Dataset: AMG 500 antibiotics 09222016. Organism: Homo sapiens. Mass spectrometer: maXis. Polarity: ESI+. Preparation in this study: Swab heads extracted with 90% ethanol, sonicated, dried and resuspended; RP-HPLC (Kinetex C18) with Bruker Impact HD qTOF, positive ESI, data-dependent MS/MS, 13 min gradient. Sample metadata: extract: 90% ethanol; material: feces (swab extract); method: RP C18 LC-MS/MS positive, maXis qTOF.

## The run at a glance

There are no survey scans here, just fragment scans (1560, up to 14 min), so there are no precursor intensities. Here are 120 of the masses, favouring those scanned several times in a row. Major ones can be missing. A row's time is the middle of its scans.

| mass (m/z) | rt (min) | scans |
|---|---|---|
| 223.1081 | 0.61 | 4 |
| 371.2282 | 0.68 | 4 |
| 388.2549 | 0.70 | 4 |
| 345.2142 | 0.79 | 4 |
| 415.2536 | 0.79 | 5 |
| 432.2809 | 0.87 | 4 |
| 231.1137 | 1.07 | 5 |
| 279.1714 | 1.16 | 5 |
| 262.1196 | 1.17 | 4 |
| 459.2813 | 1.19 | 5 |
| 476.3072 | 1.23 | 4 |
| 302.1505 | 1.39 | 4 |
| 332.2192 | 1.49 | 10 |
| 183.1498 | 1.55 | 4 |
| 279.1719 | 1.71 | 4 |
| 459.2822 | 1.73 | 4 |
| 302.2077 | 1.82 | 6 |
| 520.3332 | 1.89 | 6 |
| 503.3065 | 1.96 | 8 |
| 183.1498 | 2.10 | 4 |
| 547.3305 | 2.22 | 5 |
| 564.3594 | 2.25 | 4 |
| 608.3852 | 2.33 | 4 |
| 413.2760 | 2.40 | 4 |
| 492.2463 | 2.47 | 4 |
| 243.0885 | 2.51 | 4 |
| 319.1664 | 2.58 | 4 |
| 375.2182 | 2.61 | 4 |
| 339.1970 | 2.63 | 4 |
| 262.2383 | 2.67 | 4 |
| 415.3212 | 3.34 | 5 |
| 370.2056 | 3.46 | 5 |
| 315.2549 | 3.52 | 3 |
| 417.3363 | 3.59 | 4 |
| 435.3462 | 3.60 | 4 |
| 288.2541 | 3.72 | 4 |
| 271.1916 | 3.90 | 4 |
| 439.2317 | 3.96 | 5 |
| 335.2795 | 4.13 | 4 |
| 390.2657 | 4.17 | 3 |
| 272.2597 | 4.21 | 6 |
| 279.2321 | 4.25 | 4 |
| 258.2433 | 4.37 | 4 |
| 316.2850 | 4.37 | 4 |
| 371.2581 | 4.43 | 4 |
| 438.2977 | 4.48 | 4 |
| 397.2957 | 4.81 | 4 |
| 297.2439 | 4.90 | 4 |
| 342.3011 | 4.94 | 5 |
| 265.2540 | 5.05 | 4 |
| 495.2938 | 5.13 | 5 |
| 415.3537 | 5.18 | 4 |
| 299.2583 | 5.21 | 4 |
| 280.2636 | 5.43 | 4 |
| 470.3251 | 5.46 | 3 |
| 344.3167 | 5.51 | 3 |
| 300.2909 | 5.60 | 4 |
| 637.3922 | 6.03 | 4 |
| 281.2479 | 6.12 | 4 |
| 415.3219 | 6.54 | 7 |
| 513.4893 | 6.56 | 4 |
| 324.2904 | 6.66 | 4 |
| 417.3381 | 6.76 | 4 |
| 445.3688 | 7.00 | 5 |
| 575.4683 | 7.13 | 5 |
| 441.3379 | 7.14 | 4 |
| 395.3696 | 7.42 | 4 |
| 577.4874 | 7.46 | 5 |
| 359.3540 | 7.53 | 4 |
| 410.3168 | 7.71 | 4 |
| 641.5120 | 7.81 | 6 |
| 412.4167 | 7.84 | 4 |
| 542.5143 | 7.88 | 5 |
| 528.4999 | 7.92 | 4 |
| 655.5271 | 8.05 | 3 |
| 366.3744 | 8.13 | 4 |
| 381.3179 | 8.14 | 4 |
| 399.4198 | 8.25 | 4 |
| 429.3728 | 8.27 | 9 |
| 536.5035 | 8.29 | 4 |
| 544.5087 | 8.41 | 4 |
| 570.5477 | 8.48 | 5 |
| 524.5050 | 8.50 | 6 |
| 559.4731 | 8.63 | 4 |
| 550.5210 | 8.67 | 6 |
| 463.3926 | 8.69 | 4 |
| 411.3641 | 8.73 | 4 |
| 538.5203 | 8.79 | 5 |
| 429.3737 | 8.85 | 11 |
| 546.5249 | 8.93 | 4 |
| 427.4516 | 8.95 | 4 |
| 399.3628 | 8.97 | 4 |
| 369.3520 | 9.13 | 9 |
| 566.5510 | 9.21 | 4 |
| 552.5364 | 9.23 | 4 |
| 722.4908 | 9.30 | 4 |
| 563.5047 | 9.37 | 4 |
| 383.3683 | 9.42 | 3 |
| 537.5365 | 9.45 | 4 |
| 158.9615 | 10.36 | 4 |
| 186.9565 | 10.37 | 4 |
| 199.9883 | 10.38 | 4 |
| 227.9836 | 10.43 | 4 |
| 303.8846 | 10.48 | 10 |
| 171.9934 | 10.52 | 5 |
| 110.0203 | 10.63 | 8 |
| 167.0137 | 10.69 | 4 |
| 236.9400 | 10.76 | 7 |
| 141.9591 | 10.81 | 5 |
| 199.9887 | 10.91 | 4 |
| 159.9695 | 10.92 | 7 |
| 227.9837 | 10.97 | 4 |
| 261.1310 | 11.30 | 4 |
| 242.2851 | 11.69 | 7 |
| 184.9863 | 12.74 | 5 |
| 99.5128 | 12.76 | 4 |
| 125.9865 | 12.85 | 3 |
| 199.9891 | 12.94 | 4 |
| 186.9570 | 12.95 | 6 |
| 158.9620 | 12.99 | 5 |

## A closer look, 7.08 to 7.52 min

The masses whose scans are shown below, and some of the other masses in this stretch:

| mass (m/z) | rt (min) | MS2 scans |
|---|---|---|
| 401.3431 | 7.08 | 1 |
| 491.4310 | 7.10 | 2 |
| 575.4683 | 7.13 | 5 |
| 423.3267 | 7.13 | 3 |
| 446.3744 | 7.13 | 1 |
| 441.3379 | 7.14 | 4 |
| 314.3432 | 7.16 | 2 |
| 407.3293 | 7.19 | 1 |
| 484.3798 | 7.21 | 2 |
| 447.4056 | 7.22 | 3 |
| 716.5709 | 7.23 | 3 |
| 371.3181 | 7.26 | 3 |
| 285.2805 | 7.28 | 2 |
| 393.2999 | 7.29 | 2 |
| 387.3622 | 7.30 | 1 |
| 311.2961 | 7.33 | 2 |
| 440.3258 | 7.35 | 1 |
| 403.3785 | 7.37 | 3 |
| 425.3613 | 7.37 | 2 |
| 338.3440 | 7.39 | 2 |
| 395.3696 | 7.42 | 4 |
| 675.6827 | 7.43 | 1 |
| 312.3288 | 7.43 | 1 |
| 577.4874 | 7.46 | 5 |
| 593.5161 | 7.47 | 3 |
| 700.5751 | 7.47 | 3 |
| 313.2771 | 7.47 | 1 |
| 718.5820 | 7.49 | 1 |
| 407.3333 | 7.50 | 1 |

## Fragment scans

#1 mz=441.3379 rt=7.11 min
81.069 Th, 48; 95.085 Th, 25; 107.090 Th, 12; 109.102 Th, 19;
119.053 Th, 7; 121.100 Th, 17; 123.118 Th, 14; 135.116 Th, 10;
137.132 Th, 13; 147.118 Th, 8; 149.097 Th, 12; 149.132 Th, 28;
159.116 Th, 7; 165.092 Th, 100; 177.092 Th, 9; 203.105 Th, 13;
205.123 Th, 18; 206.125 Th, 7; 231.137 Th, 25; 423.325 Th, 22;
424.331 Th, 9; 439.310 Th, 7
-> Ion C29H45O3+, likely [M+H]+ of C29H44O3; structure open. Likely class: Prenol lipids.
Fragment ions: 81.069 C6H9+; 95.085 C7H11+; 109.102 C8H13+; 123.118 C9H15+; 135.116 C10H15+; 137.132 C10H17+; 147.118 C11H15+; 149.097 C10H13O+; 149.132 C11H17+; 159.116 C12H15+; 165.092 C10H13O2+; 177.092 C11H13O2+; 203.105 C13H15O2+; 205.123 C13H17O2+; 231.137 C15H19O2+; 423.325 C29H43O2+ (loss of H2O)
Structure candidates for C29H44O3 [M+H]+, most likely first: 0.41 Vatiquinone, CC(C)=CCCC(C)=CCCC(C)=CCCC(C)(O)CCC1=C(C)C(=O)C(C)=C(C)C1=O; 0.13 13'-hydroxy-alpha-tocotrienol, CC(=CCCC(C)=CCCC(C)=CCCC1(C)CCc2c(C)c(O)c(C)c(C)c2O1)CO; 0.06 CC(C)=CCCC(C)=CCCC(C)=CCCC1(C)CCc2c(CO)c(O)c(C)c(C)c2O1; 0.40 none of these

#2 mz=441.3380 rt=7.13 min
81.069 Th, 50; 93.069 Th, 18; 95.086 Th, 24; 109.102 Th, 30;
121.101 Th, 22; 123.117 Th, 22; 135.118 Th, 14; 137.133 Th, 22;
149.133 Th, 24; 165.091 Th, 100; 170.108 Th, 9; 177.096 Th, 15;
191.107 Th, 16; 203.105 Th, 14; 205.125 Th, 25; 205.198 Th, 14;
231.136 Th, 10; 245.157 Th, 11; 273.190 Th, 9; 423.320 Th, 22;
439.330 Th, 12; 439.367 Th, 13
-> Composition C29H45O3+; not identified further. Likely class: Prenol lipids.
Fragment ions: 81.069 C6H9+; 93.069 C7H9+; 95.086 C7H11+; 109.102 C8H13+; 121.101 C9H13+; 123.117 C9H15+; 135.118 C10H15+; 137.133 C10H17+; 149.133 C11H17+; 165.091 C10H13O2+; 191.107 C12H15O2+
Structure candidates for C29H44O3 [M+H]+, most likely first: 0.47 Vatiquinone, CC(C)=CCCC(C)=CCCC(C)=CCCC(C)(O)CCC1=C(C)C(=O)C(C)=C(C)C1=O; 0.08 13'-hydroxy-alpha-tocotrienol, CC(=CCCC(C)=CCCC(C)=CCCC1(C)CCc2c(C)c(O)c(C)c(C)c2O1)CO; 0.05 CC(C)=CCCC(C)=CCCC(C)=CCCC1(C)CCc2c(CO)c(O)c(C)c(C)c2O1; 0.40 none of these

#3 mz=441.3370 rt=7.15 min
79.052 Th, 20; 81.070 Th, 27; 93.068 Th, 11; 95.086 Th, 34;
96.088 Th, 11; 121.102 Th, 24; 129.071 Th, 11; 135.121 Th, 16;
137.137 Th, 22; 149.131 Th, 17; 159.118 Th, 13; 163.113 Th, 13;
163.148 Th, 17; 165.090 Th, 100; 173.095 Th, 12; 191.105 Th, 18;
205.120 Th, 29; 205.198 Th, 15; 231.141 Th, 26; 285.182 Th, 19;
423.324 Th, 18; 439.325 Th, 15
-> Ion C29H45O3+, likely [M+H]+ of C29H44O3; structure open.
Fragment ions: 81.070 C6H9+; 95.086 C7H11+; 121.102 C9H13+; 129.071 C10H9+; 159.118 C12H15+; 163.113 C11H15O+; 163.148 C12H19+; 165.090 C10H13O2+; 173.095 C12H13O+; 191.105 C12H15O2+; 423.324 C29H43O2+ (loss of H2O)
Structure candidates for C29H44O3 [M+H]+, most likely first: 0.41 Vatiquinone, CC(C)=CCCC(C)=CCCC(C)=CCCC(C)(O)CCC1=C(C)C(=O)C(C)=C(C)C1=O; 0.04 13'-hydroxy-alpha-tocotrienol, CC(=CCCC(C)=CCCC(C)=CCCC1(C)CCc2c(C)c(O)c(C)c(C)c2O1)CO; 0.55 none of these

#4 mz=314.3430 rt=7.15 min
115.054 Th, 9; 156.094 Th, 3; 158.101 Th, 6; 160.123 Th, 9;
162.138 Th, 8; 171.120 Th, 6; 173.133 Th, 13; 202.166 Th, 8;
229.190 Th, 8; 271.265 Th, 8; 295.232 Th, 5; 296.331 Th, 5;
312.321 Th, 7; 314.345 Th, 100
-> Mass differences fit H2O to 296.331.

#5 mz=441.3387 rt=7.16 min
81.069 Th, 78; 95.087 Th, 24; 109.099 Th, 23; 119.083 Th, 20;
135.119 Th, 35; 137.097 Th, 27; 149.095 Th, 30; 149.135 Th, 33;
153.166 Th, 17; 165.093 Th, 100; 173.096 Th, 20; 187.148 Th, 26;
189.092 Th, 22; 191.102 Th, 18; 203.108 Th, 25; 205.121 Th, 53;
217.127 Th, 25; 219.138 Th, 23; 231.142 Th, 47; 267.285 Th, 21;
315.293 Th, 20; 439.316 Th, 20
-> Composition C29H45O3+; not identified further. A better scan would help confirm this.

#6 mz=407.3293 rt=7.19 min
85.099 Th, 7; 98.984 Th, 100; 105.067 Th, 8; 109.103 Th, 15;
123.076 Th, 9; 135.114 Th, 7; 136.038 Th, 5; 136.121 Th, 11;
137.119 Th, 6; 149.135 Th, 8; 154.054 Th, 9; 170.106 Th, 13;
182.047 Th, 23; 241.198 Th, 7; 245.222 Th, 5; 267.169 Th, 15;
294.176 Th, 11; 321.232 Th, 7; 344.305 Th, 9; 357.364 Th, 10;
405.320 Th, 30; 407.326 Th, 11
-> Best ion formula, uncertain: C22H48O4P+.
Fragment ions: 98.984 H4O4P+; 109.103 C8H13+; 407.326 C22H48O4P+ precursor
Structure candidates for C22H47O4P [M+H]+, most likely first: 0.10 docosyl dihydrogen phosphate, CCCCCCCCCCCCCCCCCCCCCCOP(=O)(O)O; 0.05 diundecyl hydrogen phosphate, CCCCCCCCCCCOP(=O)(O)OCCCCCCCCCCC; 0.85 none of these

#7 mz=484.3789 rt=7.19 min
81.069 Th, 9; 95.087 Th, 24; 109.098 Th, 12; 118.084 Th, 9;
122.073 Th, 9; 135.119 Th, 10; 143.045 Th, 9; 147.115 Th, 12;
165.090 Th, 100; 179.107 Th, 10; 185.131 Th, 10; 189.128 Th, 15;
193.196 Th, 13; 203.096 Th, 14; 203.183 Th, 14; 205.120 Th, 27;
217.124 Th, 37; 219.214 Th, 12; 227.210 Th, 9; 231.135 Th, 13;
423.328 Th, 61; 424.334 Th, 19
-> Best ion formula, uncertain: C31H50NO3+.
Fragment ions: 81.069 C6H9+; 165.090 C10H13O2+; 179.107 C11H15O2+; 189.128 C13H17O+; 193.196 C14H25+; 217.124 C14H17O2+; 423.328 C29H43O2+ (loss of C2H7NO)
Structure candidates for C31H46O3 [M+NH4]+, most likely first: 0.14 COC(=O)C12CCC(C)(C)CC1C1=CCC3C4(C)C=CC(=O)C(C)(C)C4CCC3(C)C1(C)CC2; 0.86 none of these

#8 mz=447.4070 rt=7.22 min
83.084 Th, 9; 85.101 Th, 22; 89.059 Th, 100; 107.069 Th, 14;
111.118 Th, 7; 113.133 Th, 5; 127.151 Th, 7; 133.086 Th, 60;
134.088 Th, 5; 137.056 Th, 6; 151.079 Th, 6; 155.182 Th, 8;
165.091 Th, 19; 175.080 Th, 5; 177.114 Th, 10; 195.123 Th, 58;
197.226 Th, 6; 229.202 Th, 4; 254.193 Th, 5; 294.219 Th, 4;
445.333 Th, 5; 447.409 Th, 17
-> Tentatively 2-[2-[2-(2-octadecoxyethoxy)ethoxy]ethoxy]ethanol, CCCCCCCCCCCCCCCCCCOCCOCCOCCOCCO or a related isomer (C26H54O5, [M+H]+).
Fragment ions: 85.101 C6H13+; 107.069 C4H11O3+; 111.118 C8H15+; 113.133 C8H17+; 195.123 C8H19O5+; 197.226 C14H29+; 447.409 C26H55O5+ precursor
Structure candidates for C26H54O5 [M+H]+, most likely first: 0.46 2-[2-[2-(2-octadecoxyethoxy)ethoxy]ethoxy]ethanol, CCCCCCCCCCCCCCCCCCOCCOCCOCCOCCO; 0.54 none of these

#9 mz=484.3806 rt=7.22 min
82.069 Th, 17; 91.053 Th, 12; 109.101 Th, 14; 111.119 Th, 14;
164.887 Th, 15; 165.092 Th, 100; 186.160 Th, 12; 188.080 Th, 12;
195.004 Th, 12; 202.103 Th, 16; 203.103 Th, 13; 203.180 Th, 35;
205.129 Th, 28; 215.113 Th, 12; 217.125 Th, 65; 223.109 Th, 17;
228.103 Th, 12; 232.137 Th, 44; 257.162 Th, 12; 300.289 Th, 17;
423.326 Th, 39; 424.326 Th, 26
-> Small ions: 109.101 C8H13+.

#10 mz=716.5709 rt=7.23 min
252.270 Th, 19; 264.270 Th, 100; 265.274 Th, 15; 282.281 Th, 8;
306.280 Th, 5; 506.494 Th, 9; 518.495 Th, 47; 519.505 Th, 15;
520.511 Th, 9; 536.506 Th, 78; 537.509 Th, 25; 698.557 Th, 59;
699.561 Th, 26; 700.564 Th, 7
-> Ion C40H78NO9+, likely [M+H]+ of C40H77NO9; structure open. Likely class: Sphingolipids.
Fragment ions: 252.270 C17H34N+; 264.270 C18H34N+; 282.281 C18H36NO+; 306.280 C20H36NO+; 506.494 C33H64NO2+; 518.495 C34H64NO2+; 520.511 C34H66NO2+; 536.506 C34H66NO3+; 698.557 C40H76NO8+ (loss of H2O)

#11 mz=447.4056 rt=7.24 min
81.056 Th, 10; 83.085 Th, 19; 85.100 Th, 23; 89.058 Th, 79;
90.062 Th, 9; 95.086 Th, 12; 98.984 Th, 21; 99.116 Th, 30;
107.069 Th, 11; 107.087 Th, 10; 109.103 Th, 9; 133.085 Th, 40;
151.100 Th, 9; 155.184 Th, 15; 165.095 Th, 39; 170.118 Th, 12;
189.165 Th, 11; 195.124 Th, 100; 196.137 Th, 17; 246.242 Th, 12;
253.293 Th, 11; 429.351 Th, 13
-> Composition C26H55O5+; not identified further. A better scan would help confirm this.

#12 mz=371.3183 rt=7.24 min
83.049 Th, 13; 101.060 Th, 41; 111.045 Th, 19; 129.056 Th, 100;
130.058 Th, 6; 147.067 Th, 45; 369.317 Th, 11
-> Tentatively Di(2-ethylhexyl) adipate, CCCCC(CC)COC(=O)CCCCC(=O)OCC(CC)CCCC or a related isomer (C22H42O4, [M+H]+). Likely class: Fatty Acyls. A better scan would help confirm this.
Fragment ions: 83.049 C5H7O+; 101.060 C5H9O2+; 111.045 C6H7O2+; 129.056 C6H9O3+
Structure candidates for C22H42O4 [M+H]+, most likely first: 0.45 Di(2-ethylhexyl) adipate, CCCCC(CC)COC(=O)CCCCC(=O)OCC(CC)CCCC; 0.06 Dioctyl adipate, CCCCCCCCOC(=O)CCCCC(=O)OCCCCCCCC; 0.03 dioctan-2-yl hexanedioate, CCCCCCC(C)OC(=O)CCCCC(=O)OC(C)CCCCCC; 0.46 none of these

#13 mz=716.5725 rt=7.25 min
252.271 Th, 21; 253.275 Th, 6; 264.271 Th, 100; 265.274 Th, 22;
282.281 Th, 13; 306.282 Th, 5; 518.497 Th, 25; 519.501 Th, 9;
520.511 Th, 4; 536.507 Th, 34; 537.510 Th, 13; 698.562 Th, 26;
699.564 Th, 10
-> Ion C40H78NO9+, likely [M+H]+ of C40H77NO9; structure open. Likely class: Sphingolipids.
Fragment ions: 264.271 C18H34N+; 282.281 C18H36NO+; 518.497 C34H64NO2+; 520.511 C34H66NO2+; 536.507 C34H66NO3+; 698.562 C40H76NO8+ (loss of H2O)

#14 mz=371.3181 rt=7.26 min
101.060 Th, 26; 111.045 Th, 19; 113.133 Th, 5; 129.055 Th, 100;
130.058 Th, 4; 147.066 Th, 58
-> [M+H]+, C22H42O4, CCCCC(CC)COC(=O)CCCCC(=O)OCC(CC)CCCC, Di(2-ethylhexyl) adipate [level 2].
Fragment ions: 101.060 C5H9O2+; 111.045 C6H7O2+; 129.055 C6H9O3+; 147.066 C6H11O4+

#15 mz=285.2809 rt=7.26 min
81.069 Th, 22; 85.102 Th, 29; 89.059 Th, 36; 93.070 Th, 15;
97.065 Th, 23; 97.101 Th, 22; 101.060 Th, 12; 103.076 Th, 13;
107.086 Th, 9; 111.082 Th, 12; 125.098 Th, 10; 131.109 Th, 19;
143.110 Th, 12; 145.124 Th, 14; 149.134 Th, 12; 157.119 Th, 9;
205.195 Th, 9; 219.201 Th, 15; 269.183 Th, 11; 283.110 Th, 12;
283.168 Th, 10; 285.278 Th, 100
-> Best ion formula, uncertain: C18H37O2+. Likely class: Fatty Acyls.
Fragment ions: 81.069 C6H9+; 85.102 C6H13+; 93.070 C7H9+; 97.065 C6H9O+; 97.101 C7H13+; 101.060 C5H9O2+; 103.076 C5H11O2+; 107.086 C8H11+; 111.082 C7H11O+; 145.124 C8H17O2+; 149.134 C11H17+; 205.195 C15H25+; 285.278 C18H37O2+ precursor

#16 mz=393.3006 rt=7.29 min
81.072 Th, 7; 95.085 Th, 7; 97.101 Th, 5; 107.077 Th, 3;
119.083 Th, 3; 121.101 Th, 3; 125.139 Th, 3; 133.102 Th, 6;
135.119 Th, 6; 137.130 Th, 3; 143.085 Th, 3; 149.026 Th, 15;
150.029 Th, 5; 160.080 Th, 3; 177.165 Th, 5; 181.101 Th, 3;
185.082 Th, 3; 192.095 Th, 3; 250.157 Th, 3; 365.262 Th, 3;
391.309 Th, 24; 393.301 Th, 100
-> Comes out with scan 14, and the two masses fit one molecule, C22H42O4, as [M+H]+ there and [M+Na]+ here. The ion is then C22H42NaO4+.

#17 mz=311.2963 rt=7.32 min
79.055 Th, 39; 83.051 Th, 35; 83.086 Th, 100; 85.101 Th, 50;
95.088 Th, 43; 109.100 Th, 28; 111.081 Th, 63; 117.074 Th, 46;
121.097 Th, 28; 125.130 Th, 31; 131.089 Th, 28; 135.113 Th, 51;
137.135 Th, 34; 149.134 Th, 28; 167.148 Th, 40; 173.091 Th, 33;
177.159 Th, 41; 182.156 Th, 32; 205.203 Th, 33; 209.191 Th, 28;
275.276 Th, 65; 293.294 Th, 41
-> Best ion formula, uncertain: C20H39O2+. Much of the strong signal is not assigned to this ion.

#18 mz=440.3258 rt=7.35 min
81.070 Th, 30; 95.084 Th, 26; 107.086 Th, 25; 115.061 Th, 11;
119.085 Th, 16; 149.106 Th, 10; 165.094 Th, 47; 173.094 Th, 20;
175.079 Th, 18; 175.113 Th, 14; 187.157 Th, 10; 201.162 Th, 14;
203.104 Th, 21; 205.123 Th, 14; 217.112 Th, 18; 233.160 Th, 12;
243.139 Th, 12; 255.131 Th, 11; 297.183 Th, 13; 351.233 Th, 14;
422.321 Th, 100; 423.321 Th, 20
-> Small ions: 107.086 C8H11+, 81.070 C6H9+.

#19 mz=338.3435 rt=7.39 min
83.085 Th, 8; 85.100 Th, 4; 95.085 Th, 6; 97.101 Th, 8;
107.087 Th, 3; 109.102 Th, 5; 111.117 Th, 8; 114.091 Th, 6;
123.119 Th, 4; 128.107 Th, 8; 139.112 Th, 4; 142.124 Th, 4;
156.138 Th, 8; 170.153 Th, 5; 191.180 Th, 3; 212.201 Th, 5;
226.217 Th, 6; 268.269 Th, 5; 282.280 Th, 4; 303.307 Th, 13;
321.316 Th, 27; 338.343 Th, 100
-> Composition C22H44NO+; not identified further. Likely class: Fatty Acyls.
Fragment ions: 83.085 C6H11+; 95.085 C7H11+; 97.101 C7H13+; 107.087 C8H11+; 109.102 C8H13+; 111.117 C8H15+; 114.091 C6H12NO+; 128.107 C7H14NO+; 139.112 C9H15O+; 142.124 C8H16NO+; 156.138 C9H18NO+; 170.153 C10H20NO+; 212.201 C13H26NO+; 226.217 C14H28NO+; 282.280 C18H36NO+ (loss of C4H8); 303.307 C22H39+ (loss of H2O + NH3); 321.316 C22H41O+ (loss of NH3); 338.343 C22H44NO+ precursor

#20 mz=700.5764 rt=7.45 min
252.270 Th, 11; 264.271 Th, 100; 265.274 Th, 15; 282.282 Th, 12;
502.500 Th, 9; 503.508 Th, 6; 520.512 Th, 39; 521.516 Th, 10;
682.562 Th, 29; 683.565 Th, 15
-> hexosylceramide; HexCer 18:1;O2/16:0; C40H77NO8; [M+H]+.
Fragment ions: 252.270 C17H34N+; 264.271 C18H34N+; 502.500 C34H64NO+; 520.512 C34H66NO2+; 682.562 C40H76NO7+ (loss of H2O)

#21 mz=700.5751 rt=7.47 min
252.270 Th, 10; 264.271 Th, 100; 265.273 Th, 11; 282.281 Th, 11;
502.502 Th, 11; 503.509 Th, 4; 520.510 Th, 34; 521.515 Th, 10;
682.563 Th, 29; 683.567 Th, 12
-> Fragments are those of a hexosylceramide. Mass fits HexCer 18:1;O2/16:0, C40H77NO8, as [M+H]+.
Fragment ions: 252.270 C17H34N+; 264.271 C18H34N+; 282.281 C18H36NO+; 502.502 C34H64NO+; 520.510 C34H66NO2+; 682.563 C40H76NO7+ (loss of H2O)

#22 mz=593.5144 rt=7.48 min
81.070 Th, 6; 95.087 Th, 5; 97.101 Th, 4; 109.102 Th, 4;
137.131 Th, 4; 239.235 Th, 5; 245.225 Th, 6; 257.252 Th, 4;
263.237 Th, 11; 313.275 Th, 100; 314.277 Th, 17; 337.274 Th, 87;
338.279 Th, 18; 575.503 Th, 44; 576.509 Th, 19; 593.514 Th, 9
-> Best ion formula, uncertain: C37H69O5+.
Fragment ions: 81.070 C6H9+; 97.101 C7H13+; 109.102 C8H13+; 245.225 C18H29+; 263.237 C18H31O+; 313.275 C19H37O3+; 337.274 C21H37O3+; 575.503 C37H67O4+ (loss of H2O); 593.514 C37H69O5+ precursor

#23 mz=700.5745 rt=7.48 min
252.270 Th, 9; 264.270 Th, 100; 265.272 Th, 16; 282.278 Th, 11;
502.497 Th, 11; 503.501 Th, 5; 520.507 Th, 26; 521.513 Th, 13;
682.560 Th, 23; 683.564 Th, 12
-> Lipid: HexCer 18:1;O2/16:0 (C40H77NO8, [M+H]+).
Fragment ions: 252.270 C17H34N+; 264.270 C18H34N+; 282.278 C18H36NO+; 502.497 C34H64NO+; 520.507 C34H66NO2+; 682.560 C40H76NO7+ (loss of H2O)

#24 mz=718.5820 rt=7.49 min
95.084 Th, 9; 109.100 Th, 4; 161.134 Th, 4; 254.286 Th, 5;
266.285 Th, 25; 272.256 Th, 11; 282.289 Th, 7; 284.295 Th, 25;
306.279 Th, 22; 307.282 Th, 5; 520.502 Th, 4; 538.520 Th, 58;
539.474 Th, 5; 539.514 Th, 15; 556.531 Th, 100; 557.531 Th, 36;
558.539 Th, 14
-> [M+H]+ of HexCer 34:0;O3, C40H79NO9.
Fragment ions: 161.134 C12H17+; 254.286 C17H36N+; 266.285 C18H36N+; 272.256 C16H34NO2+; 284.295 C18H38NO+; 306.279 C20H36NO+; 538.520 C34H68NO3+; 556.531 C34H70NO4+; 557.531 C38H69O2+

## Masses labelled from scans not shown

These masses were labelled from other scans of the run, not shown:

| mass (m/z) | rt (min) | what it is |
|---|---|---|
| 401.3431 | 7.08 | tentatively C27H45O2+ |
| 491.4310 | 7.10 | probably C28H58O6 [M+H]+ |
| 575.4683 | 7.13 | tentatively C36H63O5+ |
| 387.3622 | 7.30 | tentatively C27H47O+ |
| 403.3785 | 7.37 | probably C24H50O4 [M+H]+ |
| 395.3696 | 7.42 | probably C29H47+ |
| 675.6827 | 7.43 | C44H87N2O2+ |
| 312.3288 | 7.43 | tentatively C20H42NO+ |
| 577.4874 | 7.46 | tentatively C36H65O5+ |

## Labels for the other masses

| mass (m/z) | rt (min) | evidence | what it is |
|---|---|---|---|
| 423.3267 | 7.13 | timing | probably [M+H-H2O]+ of the molecule that gives 441.3379 (C29H44O3) |
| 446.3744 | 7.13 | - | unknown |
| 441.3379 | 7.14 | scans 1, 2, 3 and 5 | probably C29H44O3 [M+H]+ |
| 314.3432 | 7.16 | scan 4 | unknown |
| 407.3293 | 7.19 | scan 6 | tentatively C22H48O4P+ |
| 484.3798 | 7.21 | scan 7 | tentatively C31H50NO3+ |
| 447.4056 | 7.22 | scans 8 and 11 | tentatively 2-[2-[2-(2-octadecoxyethoxy)ethoxy]ethoxy]ethanol or an isomer, C26H54O5 [M+H]+, usually a lab contaminant |
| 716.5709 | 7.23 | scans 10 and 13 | probably C40H77NO9 [M+H]+ |
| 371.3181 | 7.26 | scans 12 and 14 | putatively Di(2-ethylhexyl) adipate, C22H42O4 [M+H]+, usually a lab contaminant |
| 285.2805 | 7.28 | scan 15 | tentatively C18H37O2+ |
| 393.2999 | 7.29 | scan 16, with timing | probably [M+Na]+ of the molecule that gives 371.3181 (putatively Di(2-ethylhexyl) adipate), usually a lab contaminant |
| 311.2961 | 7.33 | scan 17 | tentatively C20H39O2+ (the spectrum may be mixed) |
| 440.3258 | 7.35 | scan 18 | unknown |
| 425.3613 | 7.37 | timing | probably [M+Na]+ of the molecule that gives 403.3785 (C24H50O4) |
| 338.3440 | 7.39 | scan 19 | C22H44NO+ |
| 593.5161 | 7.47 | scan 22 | tentatively C37H69O5+ |
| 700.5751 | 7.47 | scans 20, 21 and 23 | HexCer 18:1;O2/16:0, C40H77NO8 [M+H]+ |
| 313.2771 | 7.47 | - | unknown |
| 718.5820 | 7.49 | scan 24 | HexCer 34:0;O3, C40H79NO9 [M+H]+ |
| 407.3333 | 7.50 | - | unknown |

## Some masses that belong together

- At 7.14 min, 2 masses probably come from one molecule, C29H44O3: 441.3379 [M+H]+ and 423.3267 [M+H-H2O]+.
- At 7.26 min, 2 masses probably come from one molecule, putatively Di(2-ethylhexyl) adipate (C22H42O4), usually a lab contaminant: 371.3181 [M+H]+ and 393.2999 [M+Na]+.
- At 7.37 min, 2 masses probably come from one molecule, C24H50O4: 403.3785 [M+H]+ and 425.3613 [M+Na]+.